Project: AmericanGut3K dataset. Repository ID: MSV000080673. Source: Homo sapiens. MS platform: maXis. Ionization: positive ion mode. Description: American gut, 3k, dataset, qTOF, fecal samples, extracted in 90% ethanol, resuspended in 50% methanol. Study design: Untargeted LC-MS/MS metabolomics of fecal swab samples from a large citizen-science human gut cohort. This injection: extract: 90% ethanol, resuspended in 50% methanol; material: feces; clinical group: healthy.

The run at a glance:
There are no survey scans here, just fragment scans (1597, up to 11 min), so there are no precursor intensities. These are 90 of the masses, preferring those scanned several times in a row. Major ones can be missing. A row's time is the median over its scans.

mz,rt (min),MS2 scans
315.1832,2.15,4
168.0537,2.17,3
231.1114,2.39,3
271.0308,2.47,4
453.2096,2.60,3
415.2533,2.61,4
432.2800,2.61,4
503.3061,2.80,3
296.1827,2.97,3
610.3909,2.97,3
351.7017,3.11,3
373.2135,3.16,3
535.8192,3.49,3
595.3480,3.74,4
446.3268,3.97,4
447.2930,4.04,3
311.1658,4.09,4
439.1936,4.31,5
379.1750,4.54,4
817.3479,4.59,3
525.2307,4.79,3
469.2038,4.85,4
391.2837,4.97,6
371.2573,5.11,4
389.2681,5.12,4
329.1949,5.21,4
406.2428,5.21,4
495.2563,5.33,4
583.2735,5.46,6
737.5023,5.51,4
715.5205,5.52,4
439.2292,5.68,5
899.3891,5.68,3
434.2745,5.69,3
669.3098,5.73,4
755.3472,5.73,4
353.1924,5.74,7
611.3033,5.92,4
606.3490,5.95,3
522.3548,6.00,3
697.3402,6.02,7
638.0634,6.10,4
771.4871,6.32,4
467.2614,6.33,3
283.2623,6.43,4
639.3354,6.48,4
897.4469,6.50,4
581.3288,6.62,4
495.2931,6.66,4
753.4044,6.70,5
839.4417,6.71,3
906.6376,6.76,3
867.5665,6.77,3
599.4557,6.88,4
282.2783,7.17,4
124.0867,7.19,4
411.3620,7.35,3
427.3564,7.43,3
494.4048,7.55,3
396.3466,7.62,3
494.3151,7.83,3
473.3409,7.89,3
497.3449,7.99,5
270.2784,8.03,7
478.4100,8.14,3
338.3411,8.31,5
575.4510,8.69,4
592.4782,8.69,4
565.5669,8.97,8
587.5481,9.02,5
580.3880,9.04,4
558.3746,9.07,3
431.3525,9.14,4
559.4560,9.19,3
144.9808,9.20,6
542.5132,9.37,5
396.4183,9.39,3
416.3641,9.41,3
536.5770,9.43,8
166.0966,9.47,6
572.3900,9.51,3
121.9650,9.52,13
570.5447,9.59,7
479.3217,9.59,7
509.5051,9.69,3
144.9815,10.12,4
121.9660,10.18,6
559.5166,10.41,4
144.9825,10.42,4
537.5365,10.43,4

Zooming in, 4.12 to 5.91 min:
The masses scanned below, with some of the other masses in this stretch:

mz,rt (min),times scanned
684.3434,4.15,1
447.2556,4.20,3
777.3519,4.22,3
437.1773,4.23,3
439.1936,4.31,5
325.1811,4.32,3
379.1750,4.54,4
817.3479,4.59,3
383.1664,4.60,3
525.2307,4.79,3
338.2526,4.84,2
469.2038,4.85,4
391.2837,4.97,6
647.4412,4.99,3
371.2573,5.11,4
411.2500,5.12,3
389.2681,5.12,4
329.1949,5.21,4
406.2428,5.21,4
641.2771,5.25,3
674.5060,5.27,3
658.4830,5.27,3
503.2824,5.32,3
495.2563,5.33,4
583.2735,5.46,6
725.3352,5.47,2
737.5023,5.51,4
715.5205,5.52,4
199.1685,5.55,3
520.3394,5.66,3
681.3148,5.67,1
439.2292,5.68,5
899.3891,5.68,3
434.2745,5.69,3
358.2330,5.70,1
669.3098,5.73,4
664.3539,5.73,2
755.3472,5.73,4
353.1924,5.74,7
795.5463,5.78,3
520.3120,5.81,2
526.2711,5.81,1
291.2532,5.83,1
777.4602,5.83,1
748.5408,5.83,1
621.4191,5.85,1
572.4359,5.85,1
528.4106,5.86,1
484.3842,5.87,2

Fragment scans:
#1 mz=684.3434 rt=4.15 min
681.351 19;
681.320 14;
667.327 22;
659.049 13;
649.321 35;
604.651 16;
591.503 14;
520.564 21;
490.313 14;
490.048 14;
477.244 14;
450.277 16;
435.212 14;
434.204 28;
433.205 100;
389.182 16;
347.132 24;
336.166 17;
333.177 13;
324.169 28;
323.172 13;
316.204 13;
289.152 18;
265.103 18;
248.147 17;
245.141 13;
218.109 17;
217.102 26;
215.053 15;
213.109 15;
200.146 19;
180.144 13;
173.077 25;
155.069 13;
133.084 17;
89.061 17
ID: The ion is C30H54NO16+. A better scan would help confirm this.

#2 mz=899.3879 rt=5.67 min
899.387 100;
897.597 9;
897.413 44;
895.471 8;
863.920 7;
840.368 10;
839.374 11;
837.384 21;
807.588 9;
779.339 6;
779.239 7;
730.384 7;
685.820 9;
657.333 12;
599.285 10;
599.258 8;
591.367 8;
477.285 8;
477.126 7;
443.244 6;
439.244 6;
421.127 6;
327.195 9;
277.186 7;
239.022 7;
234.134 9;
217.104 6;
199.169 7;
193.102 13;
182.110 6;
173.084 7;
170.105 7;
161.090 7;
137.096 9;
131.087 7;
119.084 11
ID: Tentative composition C41H64NaO20+. A better scan would help confirm this.

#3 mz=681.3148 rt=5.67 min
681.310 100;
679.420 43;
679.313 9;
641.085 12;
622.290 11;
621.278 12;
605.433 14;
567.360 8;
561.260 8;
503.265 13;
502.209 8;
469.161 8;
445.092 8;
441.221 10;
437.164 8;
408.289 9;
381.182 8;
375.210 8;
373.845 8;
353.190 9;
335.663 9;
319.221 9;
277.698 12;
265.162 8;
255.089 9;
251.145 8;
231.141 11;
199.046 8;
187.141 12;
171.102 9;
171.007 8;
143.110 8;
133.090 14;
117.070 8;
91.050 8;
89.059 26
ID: Fragments with one fitting formula: 117.070 C9H9+, 89.059 C4H9O2+. Often a marker: 89.059 (polyethylene glycol unit); isomers are possible.

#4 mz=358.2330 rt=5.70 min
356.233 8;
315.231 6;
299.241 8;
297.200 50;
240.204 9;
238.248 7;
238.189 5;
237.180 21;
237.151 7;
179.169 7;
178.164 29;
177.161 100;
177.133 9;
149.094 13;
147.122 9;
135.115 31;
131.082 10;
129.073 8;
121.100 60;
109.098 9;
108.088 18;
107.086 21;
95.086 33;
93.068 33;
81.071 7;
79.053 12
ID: Fragments with one fitting formula: 147.122 C5H15N4O+, 121.100 C9H13+, 95.086 C7H11+, 79.053 C6H7+.

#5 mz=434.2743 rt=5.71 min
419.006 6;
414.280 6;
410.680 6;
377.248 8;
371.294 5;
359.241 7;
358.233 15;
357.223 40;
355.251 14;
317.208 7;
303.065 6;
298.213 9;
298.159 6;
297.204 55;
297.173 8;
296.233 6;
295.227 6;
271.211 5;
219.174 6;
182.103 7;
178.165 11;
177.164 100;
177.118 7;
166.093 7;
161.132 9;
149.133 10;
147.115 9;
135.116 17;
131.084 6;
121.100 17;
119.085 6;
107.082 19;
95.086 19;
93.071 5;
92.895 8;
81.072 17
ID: The ion is C21H40NO8+. A better scan would help confirm this.

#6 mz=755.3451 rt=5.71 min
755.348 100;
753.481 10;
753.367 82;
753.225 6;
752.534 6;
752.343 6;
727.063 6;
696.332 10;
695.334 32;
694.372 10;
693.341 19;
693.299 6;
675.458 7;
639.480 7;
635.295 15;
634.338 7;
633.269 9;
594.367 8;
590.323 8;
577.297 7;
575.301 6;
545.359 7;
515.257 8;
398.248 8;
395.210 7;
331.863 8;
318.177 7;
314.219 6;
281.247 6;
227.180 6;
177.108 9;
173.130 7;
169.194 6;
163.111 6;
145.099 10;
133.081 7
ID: Fragments with one fitting formula: 169.194 C12H25+.

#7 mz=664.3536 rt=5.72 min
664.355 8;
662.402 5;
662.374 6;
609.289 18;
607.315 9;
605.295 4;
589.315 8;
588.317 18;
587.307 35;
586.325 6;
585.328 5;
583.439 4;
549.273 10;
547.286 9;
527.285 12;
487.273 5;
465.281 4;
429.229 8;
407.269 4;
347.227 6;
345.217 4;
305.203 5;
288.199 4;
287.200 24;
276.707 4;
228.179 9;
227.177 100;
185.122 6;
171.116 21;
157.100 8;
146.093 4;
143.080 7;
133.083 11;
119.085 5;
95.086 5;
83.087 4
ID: Tentative composition C31H54NO14+. Another ion of the same compound would help confirm this. Confidence 0.79.
Fragment ions: 119.085 C9H11+; 157.100 C12H13+; 171.116 C13H15+; 227.177 C17H23+; 287.200 C19H27O2+; 429.229 C18H37O11+; 465.281 C26H41O7+; 487.273 C21H43O12+; 527.285 C30H41NO7+•; 547.286 C30H43O9+; 588.317 C25H50NO14+ loss of C6H4; 589.315 C29H49O12+ loss of C2H5NO2; 664.355 precursor

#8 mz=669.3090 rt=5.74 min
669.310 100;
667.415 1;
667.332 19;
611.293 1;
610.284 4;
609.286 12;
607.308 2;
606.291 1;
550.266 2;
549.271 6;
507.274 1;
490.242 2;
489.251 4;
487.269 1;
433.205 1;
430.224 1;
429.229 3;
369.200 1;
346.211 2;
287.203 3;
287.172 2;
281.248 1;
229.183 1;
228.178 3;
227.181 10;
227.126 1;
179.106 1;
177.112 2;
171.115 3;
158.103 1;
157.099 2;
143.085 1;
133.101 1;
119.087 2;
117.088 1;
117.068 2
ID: Mass differences fit C2H4O2 to 609.286. Fragments with one fitting formula: 171.115 C13H15+, 157.099 C12H13+, 143.085 C11H11+, 133.101 C10H13+.

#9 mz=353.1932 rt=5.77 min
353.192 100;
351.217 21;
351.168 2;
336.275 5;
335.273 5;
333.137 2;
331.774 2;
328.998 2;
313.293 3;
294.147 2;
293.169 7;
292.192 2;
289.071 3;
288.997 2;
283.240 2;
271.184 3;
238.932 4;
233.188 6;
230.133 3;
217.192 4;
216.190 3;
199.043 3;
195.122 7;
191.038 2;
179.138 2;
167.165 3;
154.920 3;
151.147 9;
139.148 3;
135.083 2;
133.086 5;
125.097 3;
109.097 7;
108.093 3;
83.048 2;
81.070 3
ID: Tentative composition C17H30NaO6+. A better scan would help confirm this.

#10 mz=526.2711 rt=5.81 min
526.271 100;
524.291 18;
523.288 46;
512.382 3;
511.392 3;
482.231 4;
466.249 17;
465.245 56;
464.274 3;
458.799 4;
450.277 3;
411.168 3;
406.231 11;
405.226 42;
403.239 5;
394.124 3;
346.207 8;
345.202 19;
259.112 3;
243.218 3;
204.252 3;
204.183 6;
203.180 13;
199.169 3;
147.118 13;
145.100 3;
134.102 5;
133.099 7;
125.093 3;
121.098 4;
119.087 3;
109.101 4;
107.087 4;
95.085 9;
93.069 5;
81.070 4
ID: Fragments with one fitting formula: 145.100 C11H13+, 109.101 C8H13+, 95.085 C7H11+, 93.069 C7H9+, 81.070 C6H9+.

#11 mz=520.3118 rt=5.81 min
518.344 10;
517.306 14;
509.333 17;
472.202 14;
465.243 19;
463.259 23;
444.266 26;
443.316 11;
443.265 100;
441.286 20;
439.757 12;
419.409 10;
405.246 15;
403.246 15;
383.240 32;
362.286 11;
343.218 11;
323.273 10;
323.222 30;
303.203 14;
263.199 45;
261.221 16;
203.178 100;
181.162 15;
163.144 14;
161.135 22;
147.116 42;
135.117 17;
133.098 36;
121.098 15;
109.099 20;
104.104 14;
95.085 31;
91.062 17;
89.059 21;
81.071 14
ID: Fragments with one fitting formula: 147.116 C11H15+, 135.117 C10H15+, 95.085 C7H11+, 89.059 C4H9O2+. Often a marker: 89.059 (polyethylene glycol unit); isomers are possible.

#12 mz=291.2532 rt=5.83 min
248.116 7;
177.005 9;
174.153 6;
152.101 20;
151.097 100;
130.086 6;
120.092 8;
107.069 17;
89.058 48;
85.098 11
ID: The ion is C16H35O4+. A better scan would help confirm this.

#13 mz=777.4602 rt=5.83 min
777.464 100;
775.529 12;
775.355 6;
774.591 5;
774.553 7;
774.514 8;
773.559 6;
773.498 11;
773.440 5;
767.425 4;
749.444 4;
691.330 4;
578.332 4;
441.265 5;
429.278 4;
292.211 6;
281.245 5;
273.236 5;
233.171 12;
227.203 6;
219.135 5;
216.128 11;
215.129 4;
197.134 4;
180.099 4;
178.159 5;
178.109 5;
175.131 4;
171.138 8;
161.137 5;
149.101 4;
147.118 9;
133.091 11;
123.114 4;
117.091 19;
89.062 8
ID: Fragments with one fitting formula: 171.138 C10H19O2+, 117.091 C6H13O2+.

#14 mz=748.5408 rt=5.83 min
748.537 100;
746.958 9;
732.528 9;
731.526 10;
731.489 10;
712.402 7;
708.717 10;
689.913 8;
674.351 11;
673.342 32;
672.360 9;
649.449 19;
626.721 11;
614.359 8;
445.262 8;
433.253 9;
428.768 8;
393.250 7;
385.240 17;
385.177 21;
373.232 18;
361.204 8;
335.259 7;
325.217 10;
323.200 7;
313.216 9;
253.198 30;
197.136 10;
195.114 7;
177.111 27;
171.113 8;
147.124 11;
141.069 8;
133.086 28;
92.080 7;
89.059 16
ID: Tentative composition C36H78NO14+. A better scan would help confirm this.

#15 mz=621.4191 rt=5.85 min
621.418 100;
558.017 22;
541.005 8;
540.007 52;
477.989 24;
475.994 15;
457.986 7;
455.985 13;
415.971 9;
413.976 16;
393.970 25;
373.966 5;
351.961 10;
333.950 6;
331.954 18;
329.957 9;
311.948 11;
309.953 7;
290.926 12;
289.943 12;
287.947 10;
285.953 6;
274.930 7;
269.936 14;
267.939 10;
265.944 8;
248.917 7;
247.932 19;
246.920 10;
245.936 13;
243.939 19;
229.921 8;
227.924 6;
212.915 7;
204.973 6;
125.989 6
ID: Tentative composition C30H62NaO11+. Another ion of the same compound would help confirm this. Much of the strong signal is not assigned to this ion.

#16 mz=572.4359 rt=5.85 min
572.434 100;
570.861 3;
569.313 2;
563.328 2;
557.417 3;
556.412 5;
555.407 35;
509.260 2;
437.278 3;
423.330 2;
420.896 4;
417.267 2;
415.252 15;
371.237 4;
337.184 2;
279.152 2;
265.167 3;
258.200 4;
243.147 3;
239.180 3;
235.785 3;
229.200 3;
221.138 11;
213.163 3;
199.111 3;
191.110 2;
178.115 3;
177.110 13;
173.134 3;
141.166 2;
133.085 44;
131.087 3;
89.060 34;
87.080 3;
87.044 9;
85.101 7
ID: Tentatively CCCCCCCCCCOCCOCCOCCOCCOCCOCCOCCOCCOCCO or a related isomer (C28H58O10, [M+NH4]+). Confidence 0.50.
Ranked candidates for C28H58O10 [M+NH4]+: CCCCCCCCCCOCCOCCOCCOCCOCCOCCOCCOCCOCCO, p=0.38; something else, p=0.62
Fragment ions: 85.101 C6H13+; 87.044 C4H7O2+; 87.080 C5H11O+; 89.060 C4H9O2+; 133.085 C6H13O3+; 199.111 C14H15O+; 213.163 C16H21+; 221.138 C10H21O5+; 415.252 C18H39O10+; 423.330 C22H47O7+; 555.407 C28H59O10+ loss of NH3; 572.434 precursor

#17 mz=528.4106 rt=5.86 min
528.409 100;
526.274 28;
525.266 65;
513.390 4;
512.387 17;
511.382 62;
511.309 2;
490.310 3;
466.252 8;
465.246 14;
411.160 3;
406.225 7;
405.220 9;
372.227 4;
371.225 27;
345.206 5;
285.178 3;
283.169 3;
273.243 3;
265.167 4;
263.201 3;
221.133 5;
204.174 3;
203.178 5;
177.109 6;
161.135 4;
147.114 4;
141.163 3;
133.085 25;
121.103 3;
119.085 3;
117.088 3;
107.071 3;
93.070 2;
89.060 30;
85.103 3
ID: Likely formula C26H54O9 ([M+NH4]+, ion C26H58NO9+).

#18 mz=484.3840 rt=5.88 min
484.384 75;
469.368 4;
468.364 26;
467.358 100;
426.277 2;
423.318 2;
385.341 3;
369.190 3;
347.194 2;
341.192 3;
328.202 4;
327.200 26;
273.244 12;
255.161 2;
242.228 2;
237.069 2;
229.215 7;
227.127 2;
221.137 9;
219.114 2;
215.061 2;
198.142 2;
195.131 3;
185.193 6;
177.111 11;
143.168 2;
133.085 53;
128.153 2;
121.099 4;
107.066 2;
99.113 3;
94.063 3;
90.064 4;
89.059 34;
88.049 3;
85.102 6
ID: Tentatively CCCCCCCCCCOCCOCCOCCOCCOCCOCCOCCO or a related isomer (C24H50O8, [M+NH4]+). Confidence 0.57. Likely class: Organooxygen compounds.
Fragment ions: 89.059 C4H9O2+; 121.099 C9H13+; 133.085 C6H13O3+; 177.111 C8H17O4+; 221.137 C10H21O5+; 229.215 C14H29O2+; 327.200 C14H31O8+; 467.358 C24H51O8+ loss of NH3; 484.384 precursor

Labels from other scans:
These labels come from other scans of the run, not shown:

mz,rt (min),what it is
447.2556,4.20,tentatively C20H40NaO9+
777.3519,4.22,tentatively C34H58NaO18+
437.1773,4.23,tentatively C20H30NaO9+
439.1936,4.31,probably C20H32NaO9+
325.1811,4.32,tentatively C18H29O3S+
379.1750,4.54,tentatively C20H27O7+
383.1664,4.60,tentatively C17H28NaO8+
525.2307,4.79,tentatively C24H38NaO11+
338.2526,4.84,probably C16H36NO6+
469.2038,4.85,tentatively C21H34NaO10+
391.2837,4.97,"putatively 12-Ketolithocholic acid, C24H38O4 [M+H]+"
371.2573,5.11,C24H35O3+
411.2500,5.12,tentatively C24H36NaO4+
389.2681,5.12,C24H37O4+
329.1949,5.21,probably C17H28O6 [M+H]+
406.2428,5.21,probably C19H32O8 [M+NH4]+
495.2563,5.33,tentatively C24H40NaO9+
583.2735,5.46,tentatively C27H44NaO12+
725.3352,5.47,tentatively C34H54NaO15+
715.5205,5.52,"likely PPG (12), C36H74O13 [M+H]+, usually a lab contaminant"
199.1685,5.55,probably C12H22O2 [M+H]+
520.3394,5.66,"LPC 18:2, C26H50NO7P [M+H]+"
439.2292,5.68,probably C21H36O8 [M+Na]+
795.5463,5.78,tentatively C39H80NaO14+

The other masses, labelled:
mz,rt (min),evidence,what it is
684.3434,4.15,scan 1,probably C30H54NO16+
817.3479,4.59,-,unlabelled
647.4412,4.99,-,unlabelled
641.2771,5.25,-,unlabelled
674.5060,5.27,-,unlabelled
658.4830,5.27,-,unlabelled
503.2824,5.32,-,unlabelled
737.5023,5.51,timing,"probably [M+Na]+ of the molecule that gives 715.5205 (likely PPG (12)), usually a lab contaminant"
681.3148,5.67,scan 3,unlabelled
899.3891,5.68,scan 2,tentatively C41H64NaO20+
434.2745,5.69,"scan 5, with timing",probably [M+NH4]+ of the molecule that gives 439.2292 (C21H36O8)
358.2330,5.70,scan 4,unlabelled
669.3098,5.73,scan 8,unlabelled
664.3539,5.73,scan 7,tentatively C31H54NO14+
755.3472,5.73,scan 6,unlabelled
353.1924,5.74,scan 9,tentatively C17H30NaO6+
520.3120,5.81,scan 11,unlabelled
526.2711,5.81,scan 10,unlabelled
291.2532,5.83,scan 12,probably C16H35O4+
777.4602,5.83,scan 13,unlabelled
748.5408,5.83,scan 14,tentatively C36H78NO14+
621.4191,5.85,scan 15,tentatively C30H62NaO11+ (the spectrum may be mixed)
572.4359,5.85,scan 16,"tentatively CCCCCCCCCCOCCOCCOCCOCCOCCOCCOCCOCCOCCO or an isomer, C28H58O10 [M+NH4]+, usually a lab contaminant"
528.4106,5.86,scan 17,probably C26H54O9 [M+NH4]+
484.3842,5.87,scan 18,"tentatively CCCCCCCCCCOCCOCCOCCOCCOCCOCCOCCO or an isomer, C24H50O8 [M+NH4]+, usually a lab contaminant"

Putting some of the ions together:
- At 5.52 min, 2 masses probably come from one molecule, likely PPG (12) (C36H74O13), usually a lab contaminant: 715.5205 [M+H]+ and 737.5023 [M+Na]+.
- At 5.68 min, 2 masses probably come from one molecule, C21H36O8: 439.2292 [M+Na]+ and 434.2745 [M+NH4]+.